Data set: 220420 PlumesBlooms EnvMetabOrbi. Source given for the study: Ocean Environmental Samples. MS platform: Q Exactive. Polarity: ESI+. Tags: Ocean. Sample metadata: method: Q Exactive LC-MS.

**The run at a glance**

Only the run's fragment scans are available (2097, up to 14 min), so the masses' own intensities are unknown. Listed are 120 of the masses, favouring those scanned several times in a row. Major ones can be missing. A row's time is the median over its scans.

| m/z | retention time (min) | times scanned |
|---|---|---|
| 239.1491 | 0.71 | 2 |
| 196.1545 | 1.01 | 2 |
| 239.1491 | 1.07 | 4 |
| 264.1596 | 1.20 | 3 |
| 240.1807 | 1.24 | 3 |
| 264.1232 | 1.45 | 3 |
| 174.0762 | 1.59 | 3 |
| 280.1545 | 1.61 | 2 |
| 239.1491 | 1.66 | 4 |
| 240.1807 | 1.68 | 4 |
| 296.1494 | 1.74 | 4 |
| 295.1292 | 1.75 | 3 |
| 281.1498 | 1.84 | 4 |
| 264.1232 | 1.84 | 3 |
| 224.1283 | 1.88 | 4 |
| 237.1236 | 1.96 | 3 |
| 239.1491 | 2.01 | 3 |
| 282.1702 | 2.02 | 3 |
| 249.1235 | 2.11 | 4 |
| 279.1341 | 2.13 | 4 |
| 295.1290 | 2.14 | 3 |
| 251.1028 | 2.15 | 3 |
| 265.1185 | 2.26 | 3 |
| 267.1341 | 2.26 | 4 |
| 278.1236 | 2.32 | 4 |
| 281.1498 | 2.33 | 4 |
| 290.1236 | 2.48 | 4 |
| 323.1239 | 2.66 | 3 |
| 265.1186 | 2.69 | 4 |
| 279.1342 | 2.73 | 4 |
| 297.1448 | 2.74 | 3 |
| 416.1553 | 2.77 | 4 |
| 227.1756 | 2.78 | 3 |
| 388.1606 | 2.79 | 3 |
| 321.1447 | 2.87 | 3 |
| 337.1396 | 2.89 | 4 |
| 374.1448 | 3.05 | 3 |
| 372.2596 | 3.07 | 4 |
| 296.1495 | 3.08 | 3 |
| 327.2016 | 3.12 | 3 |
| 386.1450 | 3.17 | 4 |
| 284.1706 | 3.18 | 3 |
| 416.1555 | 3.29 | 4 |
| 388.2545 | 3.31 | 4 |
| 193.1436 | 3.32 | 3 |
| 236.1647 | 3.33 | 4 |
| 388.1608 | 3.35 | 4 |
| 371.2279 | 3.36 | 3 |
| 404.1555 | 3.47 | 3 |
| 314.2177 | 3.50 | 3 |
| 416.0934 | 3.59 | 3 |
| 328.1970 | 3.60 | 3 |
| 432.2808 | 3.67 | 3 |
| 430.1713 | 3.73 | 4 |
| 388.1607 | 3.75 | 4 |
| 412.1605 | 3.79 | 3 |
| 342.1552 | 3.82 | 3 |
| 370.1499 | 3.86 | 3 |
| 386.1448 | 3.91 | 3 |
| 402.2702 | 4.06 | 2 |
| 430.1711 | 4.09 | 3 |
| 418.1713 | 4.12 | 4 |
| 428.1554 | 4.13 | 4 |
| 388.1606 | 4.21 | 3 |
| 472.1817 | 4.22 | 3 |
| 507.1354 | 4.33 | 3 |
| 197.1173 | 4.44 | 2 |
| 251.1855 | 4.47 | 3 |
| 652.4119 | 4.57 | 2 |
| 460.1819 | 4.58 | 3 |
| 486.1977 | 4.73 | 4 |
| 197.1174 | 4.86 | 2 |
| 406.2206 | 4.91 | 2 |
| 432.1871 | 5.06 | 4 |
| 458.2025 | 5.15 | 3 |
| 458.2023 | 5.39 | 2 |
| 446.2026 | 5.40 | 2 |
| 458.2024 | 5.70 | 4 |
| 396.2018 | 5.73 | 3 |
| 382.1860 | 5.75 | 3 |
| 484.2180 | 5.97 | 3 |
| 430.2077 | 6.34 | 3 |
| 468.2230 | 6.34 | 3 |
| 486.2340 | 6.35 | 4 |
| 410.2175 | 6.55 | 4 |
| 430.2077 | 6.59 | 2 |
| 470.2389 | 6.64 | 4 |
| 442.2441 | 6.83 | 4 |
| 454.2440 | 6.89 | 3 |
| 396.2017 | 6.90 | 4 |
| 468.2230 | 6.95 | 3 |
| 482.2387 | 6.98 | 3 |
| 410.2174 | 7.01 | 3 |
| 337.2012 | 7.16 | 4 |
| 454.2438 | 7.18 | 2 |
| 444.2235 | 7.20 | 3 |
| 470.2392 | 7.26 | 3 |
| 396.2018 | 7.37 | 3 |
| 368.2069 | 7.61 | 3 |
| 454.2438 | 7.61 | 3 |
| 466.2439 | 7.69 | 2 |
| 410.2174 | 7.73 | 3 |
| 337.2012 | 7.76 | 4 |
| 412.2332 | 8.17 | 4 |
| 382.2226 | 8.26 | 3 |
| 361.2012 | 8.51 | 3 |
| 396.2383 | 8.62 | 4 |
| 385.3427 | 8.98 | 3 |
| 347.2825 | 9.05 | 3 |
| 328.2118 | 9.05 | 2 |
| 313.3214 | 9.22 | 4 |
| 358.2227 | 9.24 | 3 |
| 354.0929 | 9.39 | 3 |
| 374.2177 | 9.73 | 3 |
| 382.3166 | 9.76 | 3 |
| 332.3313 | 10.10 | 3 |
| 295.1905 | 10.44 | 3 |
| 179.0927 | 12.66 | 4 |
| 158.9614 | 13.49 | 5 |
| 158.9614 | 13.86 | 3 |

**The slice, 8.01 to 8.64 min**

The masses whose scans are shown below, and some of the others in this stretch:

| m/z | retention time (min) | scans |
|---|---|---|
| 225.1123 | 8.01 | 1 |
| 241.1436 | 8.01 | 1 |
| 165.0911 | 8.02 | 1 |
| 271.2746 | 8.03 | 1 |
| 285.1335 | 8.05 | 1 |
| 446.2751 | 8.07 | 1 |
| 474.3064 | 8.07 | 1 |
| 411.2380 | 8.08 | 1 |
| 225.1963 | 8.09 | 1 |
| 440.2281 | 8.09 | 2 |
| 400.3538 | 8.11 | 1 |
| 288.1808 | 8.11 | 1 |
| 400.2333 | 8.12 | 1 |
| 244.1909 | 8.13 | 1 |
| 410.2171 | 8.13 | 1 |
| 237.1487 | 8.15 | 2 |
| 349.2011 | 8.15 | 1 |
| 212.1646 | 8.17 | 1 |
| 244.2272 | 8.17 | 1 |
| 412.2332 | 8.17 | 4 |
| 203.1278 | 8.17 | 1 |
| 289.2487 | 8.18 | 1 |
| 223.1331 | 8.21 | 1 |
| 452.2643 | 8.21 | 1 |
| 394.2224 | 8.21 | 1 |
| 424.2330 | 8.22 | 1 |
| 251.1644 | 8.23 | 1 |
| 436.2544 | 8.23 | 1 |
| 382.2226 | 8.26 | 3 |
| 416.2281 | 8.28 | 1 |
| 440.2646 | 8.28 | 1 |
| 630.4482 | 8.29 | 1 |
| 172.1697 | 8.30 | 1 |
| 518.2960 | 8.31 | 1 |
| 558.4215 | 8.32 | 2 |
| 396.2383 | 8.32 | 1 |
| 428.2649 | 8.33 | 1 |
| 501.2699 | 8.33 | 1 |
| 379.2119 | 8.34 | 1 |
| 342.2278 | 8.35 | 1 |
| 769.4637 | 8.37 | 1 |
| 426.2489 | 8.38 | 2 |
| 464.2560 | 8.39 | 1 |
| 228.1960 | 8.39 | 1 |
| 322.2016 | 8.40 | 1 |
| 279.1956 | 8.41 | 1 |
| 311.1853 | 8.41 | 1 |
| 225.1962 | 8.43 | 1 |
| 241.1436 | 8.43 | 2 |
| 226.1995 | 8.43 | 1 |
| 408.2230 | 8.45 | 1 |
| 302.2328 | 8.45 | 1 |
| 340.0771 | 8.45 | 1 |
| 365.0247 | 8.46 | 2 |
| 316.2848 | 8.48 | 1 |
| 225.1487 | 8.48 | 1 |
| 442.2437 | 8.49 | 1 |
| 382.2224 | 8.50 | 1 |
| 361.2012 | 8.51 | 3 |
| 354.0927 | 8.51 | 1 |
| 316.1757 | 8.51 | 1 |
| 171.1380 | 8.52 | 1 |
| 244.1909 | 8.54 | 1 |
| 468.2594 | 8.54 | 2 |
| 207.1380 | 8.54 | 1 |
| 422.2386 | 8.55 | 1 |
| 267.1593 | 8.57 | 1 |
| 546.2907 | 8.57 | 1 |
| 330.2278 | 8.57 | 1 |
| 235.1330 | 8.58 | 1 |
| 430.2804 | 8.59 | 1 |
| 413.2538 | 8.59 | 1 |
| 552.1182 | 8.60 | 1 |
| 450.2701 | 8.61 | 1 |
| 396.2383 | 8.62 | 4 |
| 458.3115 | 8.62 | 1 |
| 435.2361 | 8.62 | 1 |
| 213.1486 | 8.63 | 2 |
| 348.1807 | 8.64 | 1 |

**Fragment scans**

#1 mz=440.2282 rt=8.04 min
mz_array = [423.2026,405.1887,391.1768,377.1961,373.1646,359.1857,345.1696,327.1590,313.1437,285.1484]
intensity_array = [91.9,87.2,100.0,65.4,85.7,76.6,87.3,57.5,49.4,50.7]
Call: Ion C22H34NO8+, likely [M+NH4]+ of C22H30O8; structure open. Confidence 0.96.
Annotated peaks:
- 313.1437 C19H21O4+
- 327.1590 C20H23O4+
- 345.1696 C20H25O5+
- 359.1857 C21H27O5+
- 373.1646 C21H25O6+
- 377.1961 C21H29O6+
- 423.2026 C22H31O8+

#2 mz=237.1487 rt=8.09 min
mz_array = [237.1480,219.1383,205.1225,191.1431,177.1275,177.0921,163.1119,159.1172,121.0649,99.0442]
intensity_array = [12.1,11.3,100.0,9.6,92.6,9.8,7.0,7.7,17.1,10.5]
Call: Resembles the [M+H]+ spectrum of Methyl jasmonate (CCC=CCC1C(=O)CCC1CC(=O)OC, m/z 225.1485); the precursor differs by +C. So [M+H]+ of C14H20O3. The scaffold is a hypothesis.
Annotated peaks:
- 121.0649 C8H9O+
- 159.1172 C12H15+
- 163.1119 C11H15O+
- 177.0921 C11H13O2+
- 177.1275 C12H17O+
- 205.1225 C13H17O2+
- 219.1383 C14H19O2+
- 237.1480 precursor

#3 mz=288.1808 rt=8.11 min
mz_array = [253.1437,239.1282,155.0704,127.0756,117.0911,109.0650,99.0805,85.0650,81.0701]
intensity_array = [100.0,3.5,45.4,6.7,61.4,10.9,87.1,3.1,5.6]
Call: The ion is C14H26NO5+. Confidence 1.00.
Annotated peaks:
- 81.0701 C6H9+
- 99.0805 C6H11O+
- 109.0650 C7H9O+
- 117.0911 C6H13O2+
- 127.0756 C7H11O2+
- 155.0704 C8H11O3+
- 253.1437 C14H21O4+

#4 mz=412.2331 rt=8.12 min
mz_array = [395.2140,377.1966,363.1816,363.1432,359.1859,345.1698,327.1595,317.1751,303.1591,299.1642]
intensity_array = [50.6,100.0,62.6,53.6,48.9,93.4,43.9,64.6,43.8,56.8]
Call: Ion C21H34NO7+, likely [M+NH4]+ of C21H30O7; structure open. Confidence 0.97.
Annotated peaks:
- 299.1642 C19H23O3+
- 303.1591 C18H23O4+
- 317.1751 C19H25O4+
- 327.1595 C20H23O4+
- 345.1698 C20H25O5+
- 359.1859 C21H27O5+
- 363.1816 C20H27O6+
- 377.1966 C21H29O6+

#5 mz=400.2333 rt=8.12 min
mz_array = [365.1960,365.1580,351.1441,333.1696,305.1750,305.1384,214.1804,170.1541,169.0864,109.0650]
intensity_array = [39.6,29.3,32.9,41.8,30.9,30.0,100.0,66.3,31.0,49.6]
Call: The ion is C20H34NO7+. Confidence 0.99.
Annotated peaks:
- 109.0650 C7H9O+
- 169.0864 C9H13O3+
- 170.1541 C10H20NO+
- 214.1804 C12H24NO2+
- 305.1384 C17H21O5+
- 305.1750 C18H25O4+
- 333.1696 C19H25O5+
- 365.1960 C20H29O6+

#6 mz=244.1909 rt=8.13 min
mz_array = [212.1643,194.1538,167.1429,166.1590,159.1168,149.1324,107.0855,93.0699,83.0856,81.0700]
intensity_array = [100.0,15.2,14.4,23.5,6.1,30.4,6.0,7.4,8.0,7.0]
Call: Ion C13H26NO3+, likely [M+H]+ of C13H25NO3; structure open. Confidence 1.00. Class: Fatty Acyls.
Annotated peaks:
- 81.0700 C6H9+
- 83.0856 C6H11+
- 93.0699 C7H9+
- 107.0855 C8H11+
- 149.1324 C11H17+
- 159.1168 C12H15+
- 166.1590 C11H20N+
- 167.1429 C11H19O+
- 194.1538 C12H20NO+
- 212.1643 C12H22NO2+

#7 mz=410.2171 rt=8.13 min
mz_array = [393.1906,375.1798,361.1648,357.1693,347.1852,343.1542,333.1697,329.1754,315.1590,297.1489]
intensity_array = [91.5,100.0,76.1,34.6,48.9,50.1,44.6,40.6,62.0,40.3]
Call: Ion C21H32NO7+, likely [M+NH4]+ of C21H28O7; structure open. Confidence 0.96.
Annotated peaks:
- 297.1489 C19H21O3+
- 315.1590 C19H23O4+
- 329.1754 C20H25O4+
- 333.1697 C19H25O5+
- 343.1542 C20H23O5+
- 347.1852 C20H27O5+
- 357.1693 C21H25O5+
- 361.1648 C20H25O6+
- 375.1798 C21H27O6+
- 393.1906 C21H29O7+

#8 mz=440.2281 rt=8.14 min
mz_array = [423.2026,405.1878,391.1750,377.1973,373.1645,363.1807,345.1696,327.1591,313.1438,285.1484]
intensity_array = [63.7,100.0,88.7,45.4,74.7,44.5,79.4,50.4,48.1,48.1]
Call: Ion C22H34NO8+, likely [M+NH4]+ of C22H30O8; structure open. Confidence 0.94.
Annotated peaks:
- 313.1438 C19H21O4+
- 327.1591 C20H23O4+
- 345.1696 C20H25O5+
- 363.1807 C20H27O6+
- 373.1645 C21H25O6+
- 377.1973 C21H29O6+
- 391.1750 C21H27O7+
- 423.2026 C22H31O8+

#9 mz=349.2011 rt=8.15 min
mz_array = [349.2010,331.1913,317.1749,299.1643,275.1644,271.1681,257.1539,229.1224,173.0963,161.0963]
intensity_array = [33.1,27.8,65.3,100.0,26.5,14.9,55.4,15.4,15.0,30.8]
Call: The ion is C20H29O5+. Confidence 1.00.
Annotated peaks:
- 161.0963 C11H13O+
- 173.0963 C12H13O+
- 229.1224 C15H17O2+
- 257.1539 C17H21O2+
- 275.1644 C17H23O3+
- 299.1643 C19H23O3+
- 317.1749 C19H25O4+
- 331.1913 C20H27O4+
- 349.2010 precursor

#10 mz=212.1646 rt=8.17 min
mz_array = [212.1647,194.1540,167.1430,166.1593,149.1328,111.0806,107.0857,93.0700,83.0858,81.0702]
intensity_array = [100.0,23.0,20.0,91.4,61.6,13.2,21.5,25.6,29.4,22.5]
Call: The ion is C12H22NO2+. Confidence 1.00.
Annotated peaks:
- 81.0702 C6H9+
- 83.0858 C6H11+
- 93.0700 C7H9+
- 107.0857 C8H11+
- 111.0806 C7H11O+
- 149.1328 C11H17+
- 166.1593 C11H20N+
- 167.1430 C11H19O+
- 194.1540 C12H20NO+
- 212.1647 precursor

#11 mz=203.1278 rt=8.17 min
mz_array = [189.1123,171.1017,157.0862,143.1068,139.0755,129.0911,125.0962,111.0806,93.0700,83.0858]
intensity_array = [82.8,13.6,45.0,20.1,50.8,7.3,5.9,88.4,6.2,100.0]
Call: Ion C10H19O4+, likely [M+H]+ of C10H18O4; structure open. Confidence 0.99.
Ranked candidates for C10H18O4 [M+H]+:
- 8-ethoxy-8-oxooctanoic acid, CCOC(=O)CCCCCCC(=O)O 18%
- Dimethyl suberate, COC(=O)CCCCCCC(=O)OC 13%
- Sebacic acid, O=C(O)CCCCCCCCC(=O)O 9%
- COC(=O)CCCCCCCC(=O)O 8%
- something else 52%
Annotated peaks:
- 83.0858 C6H11+
- 93.0700 C7H9+
- 111.0806 C7H11O+
- 125.0962 C8H13O+
- 129.0911 C7H13O2+
- 139.0755 C8H11O2+
- 143.1068 C8H15O2+
- 157.0862 C8H13O3+
- 171.1017 C9H15O3+
- 189.1123 C9H17O4+

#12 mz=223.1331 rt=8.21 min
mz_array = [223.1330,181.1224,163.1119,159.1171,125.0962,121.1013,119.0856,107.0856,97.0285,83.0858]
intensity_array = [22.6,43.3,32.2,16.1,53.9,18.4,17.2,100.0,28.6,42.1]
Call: The ion is C13H19O3+. Confidence 1.00.
Annotated peaks:
- 83.0858 C6H11+
- 97.0285 C5H5O2+
- 107.0856 C8H11+
- 119.0856 C9H11+
- 121.1013 C9H13+
- 125.0962 C8H13O+
- 159.1171 C12H15+
- 163.1119 C11H15O+
- 181.1224 C11H17O2+
- 223.1330 precursor

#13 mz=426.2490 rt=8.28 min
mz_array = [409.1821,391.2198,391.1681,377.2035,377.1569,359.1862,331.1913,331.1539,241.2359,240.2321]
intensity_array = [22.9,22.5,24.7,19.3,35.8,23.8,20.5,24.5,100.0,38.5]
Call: Tentative composition C22H36NO7+.

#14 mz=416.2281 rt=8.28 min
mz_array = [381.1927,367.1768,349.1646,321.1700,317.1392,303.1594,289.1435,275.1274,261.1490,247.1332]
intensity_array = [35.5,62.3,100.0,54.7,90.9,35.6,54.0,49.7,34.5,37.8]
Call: Ion C20H34NO8+, likely [M+NH4]+ of C20H30O8; structure open. Confidence 0.94.
Annotated peaks:
- 289.1435 C17H21O4+
- 303.1594 C18H23O4+
- 317.1392 C18H21O5+
- 321.1700 C18H25O5+
- 349.1646 C19H25O6+

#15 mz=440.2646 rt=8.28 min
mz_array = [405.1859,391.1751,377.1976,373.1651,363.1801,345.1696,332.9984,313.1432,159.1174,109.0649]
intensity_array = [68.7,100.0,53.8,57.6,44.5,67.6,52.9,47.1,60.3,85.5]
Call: Ion C23H38NO7+, likely [M+NH4]+ of C23H34O7; structure open. Confidence 0.71.
Annotated peaks:
- 109.0649 C7H9O+
- 159.1174 C12H15+
- 345.1696 C20H25O5+
- 363.1801 C20H27O6+

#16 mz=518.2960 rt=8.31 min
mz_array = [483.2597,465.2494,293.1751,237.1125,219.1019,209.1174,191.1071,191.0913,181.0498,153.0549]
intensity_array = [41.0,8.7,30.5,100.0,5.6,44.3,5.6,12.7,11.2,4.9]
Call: Ion C25H44NO10+, likely [M+NH4]+ of C25H40O10; structure open. Confidence 0.90.
Annotated peaks:
- 153.0549 C8H9O3+
- 181.0498 C9H9O4+
- 191.0913 C8H15O5+
- 191.1071 C12H15O2+
- 209.1174 C12H17O3+
- 219.1019 C13H15O3+
- 237.1125 C13H17O4+
- 293.1751 C17H25O4+
- 465.2494 C25H37O8+
- 483.2597 C25H39O9+

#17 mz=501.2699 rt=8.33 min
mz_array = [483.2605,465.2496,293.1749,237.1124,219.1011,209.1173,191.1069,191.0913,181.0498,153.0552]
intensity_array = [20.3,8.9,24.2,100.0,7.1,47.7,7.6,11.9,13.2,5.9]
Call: Comes out with scan 16, and together they fit one molecule, C25H40O10, as [M+NH4]+ there and [M+H]+ here. So this ion is probably C25H41O10+.
Annotated peaks:
- 153.0552 C8H9O3+
- 181.0498 C9H9O4+
- 191.0913 C8H15O5+
- 191.1069 C12H15O2+
- 209.1173 C12H17O3+
- 219.1011 C13H15O3+
- 237.1124 C13H17O4+
- 293.1749 C17H25O4+
- 465.2496 C25H37O8+
- 483.2605 C25H39O9+

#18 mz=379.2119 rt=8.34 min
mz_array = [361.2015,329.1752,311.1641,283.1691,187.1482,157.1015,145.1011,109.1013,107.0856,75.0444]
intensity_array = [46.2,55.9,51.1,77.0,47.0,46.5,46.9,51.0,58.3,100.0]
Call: The ion is C21H31O6+. Confidence 1.00.
Annotated peaks:
- 75.0444 C3H7O2+
- 107.0856 C8H11+
- 109.1013 C8H13+
- 145.1011 C11H13+
- 157.1015 C12H13+
- 187.1482 C14H19+
- 283.1691 C19H23O2+
- 311.1641 C20H23O3+
- 329.1752 C20H25O4+
- 361.2015 C21H29O5+

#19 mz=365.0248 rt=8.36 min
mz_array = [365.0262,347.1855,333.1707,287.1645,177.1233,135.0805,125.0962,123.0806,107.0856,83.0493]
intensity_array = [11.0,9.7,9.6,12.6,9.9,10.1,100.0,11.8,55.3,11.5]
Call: Fragments with one fitting formula: 135.0805 C9H11O+, 125.0962 C8H13O+, 123.0806 C8H11O+, 107.0856 C8H11+, 83.0493 C5H7O+. Formula candidates: C14H14BrN4O3+, score 0.14; C17H14ClO5S+, score 0.08. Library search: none.

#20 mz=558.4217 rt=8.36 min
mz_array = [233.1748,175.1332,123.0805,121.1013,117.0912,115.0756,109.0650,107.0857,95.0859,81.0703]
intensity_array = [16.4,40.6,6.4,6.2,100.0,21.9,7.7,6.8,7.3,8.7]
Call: Tentatively PPG (9), CC(O)COC(C)COC(C)COC(C)COC(C)COC(C)COC(C)COC(C)COC(C)CO (C27H56O10, [M+NH4]+). Confidence 0.61.
Ranked candidates for C27H56O10 [M+NH4]+:
- PPG (9), CC(O)COC(C)COC(C)COC(C)COC(C)COC(C)COC(C)COC(C)COC(C)CO 61%
- something else 39%
Annotated peaks:
- 81.0703 C6H9+
- 95.0859 C7H11+
- 107.0857 C8H11+
- 109.0650 C7H9O+
- 115.0756 C6H11O2+
- 117.0912 C6H13O2+
- 121.1013 C9H13+
- 123.0805 C8H11O+
- 175.1332 C9H19O3+
- 233.1748 C12H25O4+

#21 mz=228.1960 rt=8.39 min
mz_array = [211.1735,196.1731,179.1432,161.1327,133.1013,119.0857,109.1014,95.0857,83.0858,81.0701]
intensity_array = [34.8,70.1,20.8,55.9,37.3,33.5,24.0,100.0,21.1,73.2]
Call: Fragments with one fitting formula: 109.1014 C8H13+, 95.0857 C7H11+, 83.0858 C6H11+, 81.0701 C6H9+. No formula scored well. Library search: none.

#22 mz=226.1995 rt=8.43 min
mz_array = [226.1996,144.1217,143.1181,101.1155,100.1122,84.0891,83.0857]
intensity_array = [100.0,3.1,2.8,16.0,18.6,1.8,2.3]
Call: Dicyclohexylurea, O=C(NC1CCCCC1)NC1CCCCC1; C13H24N2O, [M+H]+. No standard was run. The selected precursor is its M+1 isotope peak. Confidence 0.91.

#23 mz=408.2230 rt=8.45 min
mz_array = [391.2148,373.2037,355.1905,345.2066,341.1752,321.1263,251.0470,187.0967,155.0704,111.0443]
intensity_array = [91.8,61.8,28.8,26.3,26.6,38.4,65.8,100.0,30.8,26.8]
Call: Tentative composition C18H34NO9+. Much of the strong signal is not assigned to this ion.

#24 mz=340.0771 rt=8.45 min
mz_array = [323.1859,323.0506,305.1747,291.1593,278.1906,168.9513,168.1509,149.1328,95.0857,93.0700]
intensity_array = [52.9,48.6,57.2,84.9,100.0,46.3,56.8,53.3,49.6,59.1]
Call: Precursor loses NH3 to 323.0506. Fragments with one fitting formula: 95.0857 C7H11+, 93.0700 C7H9+. No formula scored well. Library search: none.

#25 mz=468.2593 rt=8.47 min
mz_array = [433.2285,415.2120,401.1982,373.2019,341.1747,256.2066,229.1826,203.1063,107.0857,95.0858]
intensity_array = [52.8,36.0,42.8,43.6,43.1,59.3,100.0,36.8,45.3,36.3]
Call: Tentative composition C24H38NO8+. Confidence 0.78.
Annotated peaks:
- 95.0858 C7H11+
- 107.0857 C8H11+
- 203.1063 C13H15O2+
- 229.1826 C16H23N+•
- 256.2066 C18H26N+
- 341.1747 C21H25O4+
- 373.2019 C22H29O5+
- 415.2120 C24H31O6+

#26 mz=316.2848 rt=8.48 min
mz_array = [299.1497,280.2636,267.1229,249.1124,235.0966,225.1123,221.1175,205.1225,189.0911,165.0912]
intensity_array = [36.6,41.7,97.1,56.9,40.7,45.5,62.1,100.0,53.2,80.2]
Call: Tentative composition C18H38NO3+. The call may need more than this one scan. Much of the strong signal is not assigned to this ion.

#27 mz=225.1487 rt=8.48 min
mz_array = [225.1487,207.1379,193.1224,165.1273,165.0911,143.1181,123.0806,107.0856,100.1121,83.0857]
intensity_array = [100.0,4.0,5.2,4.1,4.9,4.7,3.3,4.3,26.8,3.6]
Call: Ion C13H21O3+, likely [M+H]+ of C13H20O3; structure open. Confidence 0.78.
Annotated peaks:
- 83.0857 C6H11+
- 107.0856 C8H11+
- 123.0806 C8H11O+
- 165.0911 C10H13O2+
- 165.1273 C11H17O+
- 193.1224 C12H17O2+
- 207.1379 C13H19O2+
- 225.1487 precursor

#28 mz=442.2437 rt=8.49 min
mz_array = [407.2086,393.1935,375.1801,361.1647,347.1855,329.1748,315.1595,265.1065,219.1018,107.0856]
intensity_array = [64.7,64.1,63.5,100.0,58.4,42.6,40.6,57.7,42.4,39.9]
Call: Ion C22H36NO8+, likely [M+NH4]+ of C22H32O8; structure open. Confidence 0.93.
Annotated peaks:
- 107.0856 C8H11+
- 219.1018 C13H15O3+
- 265.1065 C14H17O5+
- 315.1595 C19H23O4+
- 329.1748 C20H25O4+
- 347.1855 C20H27O5+
- 361.1647 C20H25O6+
- 375.1801 C21H27O6+

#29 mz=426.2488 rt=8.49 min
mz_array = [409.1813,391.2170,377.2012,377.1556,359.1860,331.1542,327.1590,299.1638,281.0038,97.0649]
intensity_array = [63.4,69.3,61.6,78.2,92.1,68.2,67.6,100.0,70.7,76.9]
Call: Tentative composition C22H36NO7+. Confidence 0.81.
Ranked candidates for C22H32O7 [M+NH4]+:
- Nigakilactone F, COC1=CC(C)C2CC3OC(=O)CC4C(C)(O)C(OC)C(O)C(C2(C)C1=O)C34C 13%
- COC(=O)C=C1CCC2C(C(=O)C(O)C3C2(C)CCC(O)C3(C)C(=O)OC)C1C 6%
- COC1=CC(C)C2CC3OC(=O)CC4(O)C(C)C(OC)C(O)C(C2(C)C1=O)C34C 3%
- something else 78%
Annotated peaks:
- 97.0649 C6H9O+
- 299.1638 C19H23O3+
- 327.1590 C20H23O4+
- 331.1542 C19H23O5+
- 359.1860 C21H27O5+

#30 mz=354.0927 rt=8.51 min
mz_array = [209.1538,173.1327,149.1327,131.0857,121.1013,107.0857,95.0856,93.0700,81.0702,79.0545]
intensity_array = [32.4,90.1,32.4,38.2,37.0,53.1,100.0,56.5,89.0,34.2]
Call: Fragments with one fitting formula: 149.1327 C11H17+, 131.0857 C10H11+, 121.1013 C9H13+, 107.0857 C8H11+, 95.0856 C7H11+, 93.0700 C7H9+, 81.0702 C6H9+, 79.0545 C6H7+. Formula candidates: C17H21ClNO3S+, score 0.43. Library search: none.

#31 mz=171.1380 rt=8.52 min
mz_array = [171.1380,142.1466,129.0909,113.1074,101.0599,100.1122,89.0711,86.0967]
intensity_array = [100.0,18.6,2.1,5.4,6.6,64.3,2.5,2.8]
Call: Ion C10H19O2+, likely [M+H]+ of C10H18O2; structure open.

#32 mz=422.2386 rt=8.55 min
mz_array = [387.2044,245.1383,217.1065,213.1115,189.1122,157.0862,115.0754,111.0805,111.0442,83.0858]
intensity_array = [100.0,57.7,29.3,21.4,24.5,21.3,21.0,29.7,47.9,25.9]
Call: Ion C19H36NO9+, likely [M+NH4]+ of C19H32O9; structure open. Confidence 0.97.
Annotated peaks:
- 83.0858 C6H11+
- 111.0442 C6H7O2+
- 111.0805 C7H11O+
- 115.0754 C6H11O2+
- 157.0862 C8H13O3+
- 189.1122 C9H17O4+
- 213.1115 C11H17O4+
- 217.1065 C10H17O5+
- 245.1383 C12H21O5+

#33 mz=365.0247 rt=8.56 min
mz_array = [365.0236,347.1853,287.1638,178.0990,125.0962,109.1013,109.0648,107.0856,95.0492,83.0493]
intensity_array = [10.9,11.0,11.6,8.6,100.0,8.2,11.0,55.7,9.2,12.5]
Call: Fragments with one fitting formula: 125.0962 C8H13O+, 109.1013 C8H13+, 109.0648 C7H9O+, 107.0856 C8H11+, 95.0492 C6H7O+, 83.0493 C5H7O+. Formula candidates: C14H14BrN4O3+, score 0.08. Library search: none.

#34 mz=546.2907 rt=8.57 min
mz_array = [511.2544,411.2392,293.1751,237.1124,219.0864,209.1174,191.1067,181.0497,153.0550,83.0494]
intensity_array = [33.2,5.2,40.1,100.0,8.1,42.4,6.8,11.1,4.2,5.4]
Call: Tentative composition C26H44NO11+. Confidence 0.55.
Annotated peaks:
- 83.0494 C5H7O+
- 153.0550 C8H9O3+
- 181.0497 C9H9O4+
- 191.1067 C12H15O2+
- 209.1174 C12H17O3+
- 219.0864 C9H15O6+
- 237.1124 C13H17O4+
- 293.1751 C17H25O4+
- 411.2392 C22H35O7+
- 511.2544 C26H39O10+

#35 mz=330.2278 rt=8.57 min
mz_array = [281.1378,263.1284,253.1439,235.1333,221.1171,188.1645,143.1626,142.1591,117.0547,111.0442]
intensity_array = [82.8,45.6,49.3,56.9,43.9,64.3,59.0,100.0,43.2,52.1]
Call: Tentative composition C17H32NO5+. Confidence 0.81.
Annotated peaks:
- 111.0442 C6H7O2+
- 117.0547 C5H9O3+
- 188.1645 C10H22NO2+
- 235.1333 C14H19O3+
- 253.1439 C14H21O4+

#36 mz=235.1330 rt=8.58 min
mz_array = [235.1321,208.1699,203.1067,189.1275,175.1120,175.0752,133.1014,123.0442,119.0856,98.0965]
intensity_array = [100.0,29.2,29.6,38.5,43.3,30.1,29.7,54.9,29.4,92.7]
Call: The ion is C14H19O3+. Confidence 1.00.
Annotated peaks:
- 119.0856 C9H11+
- 123.0442 C7H7O2+
- 133.1014 C10H13+
- 175.0752 C11H11O2+
- 175.1120 C12H15O+
- 189.1275 C13H17O+
- 203.1067 C13H15O2+
- 235.1321 precursor

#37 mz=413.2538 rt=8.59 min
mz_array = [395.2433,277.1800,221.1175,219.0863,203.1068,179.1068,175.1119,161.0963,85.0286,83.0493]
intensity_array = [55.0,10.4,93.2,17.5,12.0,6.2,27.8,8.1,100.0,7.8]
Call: Tentative composition C22H37O7+. Confidence 0.80.
Annotated peaks:
- 83.0493 C5H7O+
- 85.0286 C4H5O2+
- 161.0963 C11H13O+
- 175.1119 C12H15O+
- 179.1068 C11H15O2+
- 203.1068 C13H15O2+
- 219.0863 C9H15O6+
- 221.1175 C13H17O3+
- 277.1800 C17H25O3+
- 395.2433 C22H35O6+

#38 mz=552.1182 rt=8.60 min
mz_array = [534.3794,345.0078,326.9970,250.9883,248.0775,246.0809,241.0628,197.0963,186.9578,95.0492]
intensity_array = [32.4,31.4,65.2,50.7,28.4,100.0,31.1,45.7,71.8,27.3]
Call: Fragments with one fitting formula: 95.0492 C6H7O+. No formula scored well. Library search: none.

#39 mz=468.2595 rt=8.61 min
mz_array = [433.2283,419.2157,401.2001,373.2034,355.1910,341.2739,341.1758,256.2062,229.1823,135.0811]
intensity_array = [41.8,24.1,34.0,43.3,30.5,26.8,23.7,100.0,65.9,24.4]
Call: Tentative composition C24H38NO8+. Confidence 0.81.
Annotated peaks:
- 135.0811 C9H11O+
- 229.1823 C16H23N+•
- 256.2062 C18H26N+
- 341.1758 C21H25O4+
- 355.1910 C22H27O4+

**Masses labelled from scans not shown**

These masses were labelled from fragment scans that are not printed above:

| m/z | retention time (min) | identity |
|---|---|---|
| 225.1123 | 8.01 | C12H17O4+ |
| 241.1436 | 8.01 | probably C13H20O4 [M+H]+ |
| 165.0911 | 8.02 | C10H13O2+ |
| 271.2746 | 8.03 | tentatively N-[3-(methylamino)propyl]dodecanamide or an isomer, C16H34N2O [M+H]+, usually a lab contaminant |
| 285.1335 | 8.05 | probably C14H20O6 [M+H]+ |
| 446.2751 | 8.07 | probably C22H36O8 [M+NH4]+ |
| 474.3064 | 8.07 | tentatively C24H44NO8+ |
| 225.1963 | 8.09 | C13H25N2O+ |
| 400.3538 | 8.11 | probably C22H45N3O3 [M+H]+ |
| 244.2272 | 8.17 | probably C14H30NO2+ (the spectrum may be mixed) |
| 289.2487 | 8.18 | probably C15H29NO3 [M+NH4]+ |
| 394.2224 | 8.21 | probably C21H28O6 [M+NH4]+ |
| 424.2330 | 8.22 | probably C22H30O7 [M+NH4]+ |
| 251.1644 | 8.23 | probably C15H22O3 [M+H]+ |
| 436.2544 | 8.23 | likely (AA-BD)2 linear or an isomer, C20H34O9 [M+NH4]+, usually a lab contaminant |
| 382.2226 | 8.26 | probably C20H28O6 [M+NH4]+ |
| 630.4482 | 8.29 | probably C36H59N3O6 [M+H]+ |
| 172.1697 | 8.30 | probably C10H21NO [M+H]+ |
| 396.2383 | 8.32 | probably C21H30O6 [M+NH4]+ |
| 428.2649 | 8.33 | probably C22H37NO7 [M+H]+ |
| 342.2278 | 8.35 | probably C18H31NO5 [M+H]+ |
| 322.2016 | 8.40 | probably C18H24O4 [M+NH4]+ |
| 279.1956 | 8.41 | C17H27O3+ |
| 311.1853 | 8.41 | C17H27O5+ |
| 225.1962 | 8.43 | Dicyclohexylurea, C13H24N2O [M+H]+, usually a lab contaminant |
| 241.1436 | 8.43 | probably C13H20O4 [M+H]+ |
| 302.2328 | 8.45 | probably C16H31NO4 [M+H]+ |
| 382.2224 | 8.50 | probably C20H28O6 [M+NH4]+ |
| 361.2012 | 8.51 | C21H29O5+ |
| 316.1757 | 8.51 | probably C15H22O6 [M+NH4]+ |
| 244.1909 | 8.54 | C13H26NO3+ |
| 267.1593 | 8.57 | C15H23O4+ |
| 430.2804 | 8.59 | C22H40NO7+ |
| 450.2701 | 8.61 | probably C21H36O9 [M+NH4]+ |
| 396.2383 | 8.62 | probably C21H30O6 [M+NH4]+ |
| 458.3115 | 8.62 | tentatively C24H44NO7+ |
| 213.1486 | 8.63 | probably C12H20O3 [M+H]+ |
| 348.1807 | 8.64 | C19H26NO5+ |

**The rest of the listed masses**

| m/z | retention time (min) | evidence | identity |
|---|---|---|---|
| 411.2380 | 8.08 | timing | probably [M+H-H2O]+ of the molecule that gives 446.2751 (C22H36O8) |
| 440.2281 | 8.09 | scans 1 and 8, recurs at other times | probably C22H30O8 [M+NH4]+ (perhaps background, or a peak's tail) |
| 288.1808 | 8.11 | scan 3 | C14H26NO5+ |
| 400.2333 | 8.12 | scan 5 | C20H34NO7+ |
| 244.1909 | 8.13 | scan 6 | probably C13H25NO3 [M+H]+ |
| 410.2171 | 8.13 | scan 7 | probably C21H28O7 [M+NH4]+ |
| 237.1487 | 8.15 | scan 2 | probably C14H20O3 [M+H]+ |
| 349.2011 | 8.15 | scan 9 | C20H29O5+ |
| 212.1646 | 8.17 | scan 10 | C12H22NO2+ |
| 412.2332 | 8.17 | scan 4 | probably C21H30O7 [M+NH4]+ |
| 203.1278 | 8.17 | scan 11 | probably C10H18O4 [M+H]+ |
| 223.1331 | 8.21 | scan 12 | C13H19O3+ |
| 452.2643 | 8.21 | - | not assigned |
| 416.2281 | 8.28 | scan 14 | probably C20H30O8 [M+NH4]+ |
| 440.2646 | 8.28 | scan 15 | probably C23H34O7 [M+NH4]+ |
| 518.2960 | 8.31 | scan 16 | probably C25H40O10 [M+NH4]+ |
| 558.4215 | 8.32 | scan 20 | tentatively PPG (9), C27H56O10 [M+NH4]+, usually a lab contaminant |
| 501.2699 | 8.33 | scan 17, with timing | probably [M+H]+ of the molecule that gives 518.2960 (C25H40O10) |
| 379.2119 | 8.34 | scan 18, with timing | probably [M+H]+ of the molecule that gives 396.2383 (C21H30O6) |
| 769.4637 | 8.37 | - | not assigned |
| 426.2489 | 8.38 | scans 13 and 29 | tentatively C22H36NO7+ |
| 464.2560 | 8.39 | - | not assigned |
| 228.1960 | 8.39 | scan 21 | not assigned |
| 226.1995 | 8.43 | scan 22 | perhaps an isotope peak of C13H25N2O+ |
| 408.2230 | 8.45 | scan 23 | tentatively C18H34NO9+ (the spectrum may be mixed) |
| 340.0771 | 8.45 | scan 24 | not assigned |
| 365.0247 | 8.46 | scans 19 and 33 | not assigned |
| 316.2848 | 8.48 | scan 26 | tentatively C18H38NO3+ (the spectrum may be mixed) |
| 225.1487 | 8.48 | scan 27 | probably C13H20O3 [M+H]+ |
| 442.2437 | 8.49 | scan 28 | probably C22H32O8 [M+NH4]+ |
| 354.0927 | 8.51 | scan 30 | not assigned |
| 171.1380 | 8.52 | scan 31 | probably C10H18O2 [M+H]+ |
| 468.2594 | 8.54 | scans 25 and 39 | tentatively C24H38NO8+ |
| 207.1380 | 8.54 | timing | probably [M+H-H2O]+ of the molecule that gives 225.1487 (C13H20O3) |
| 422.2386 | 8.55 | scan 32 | probably C19H32O9 [M+NH4]+ |
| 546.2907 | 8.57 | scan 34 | tentatively C26H44NO11+ |
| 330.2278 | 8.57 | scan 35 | tentatively C17H32NO5+ |
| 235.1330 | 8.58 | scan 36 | C14H19O3+ |
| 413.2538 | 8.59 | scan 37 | tentatively C22H37O7+ |
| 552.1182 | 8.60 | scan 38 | not assigned |
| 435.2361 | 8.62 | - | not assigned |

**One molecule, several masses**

- At 8.07 min, 2 masses probably come from one molecule, C22H36O8: 446.2751 [M+NH4]+ and 411.2380 [M+H-H2O]+.
- At 8.31 min, 2 masses probably come from one molecule, C25H40O10: 518.2960 [M+NH4]+ and 501.2699 [M+H]+.
- At 8.32 min, 2 masses probably come from one molecule, C21H30O6: 396.2383 [M+NH4]+ and 379.2119 [M+H]+.
- At 8.48 min, 2 masses probably come from one molecule, C13H20O3: 225.1487 [M+H]+ and 207.1380 [M+H-H2O]+.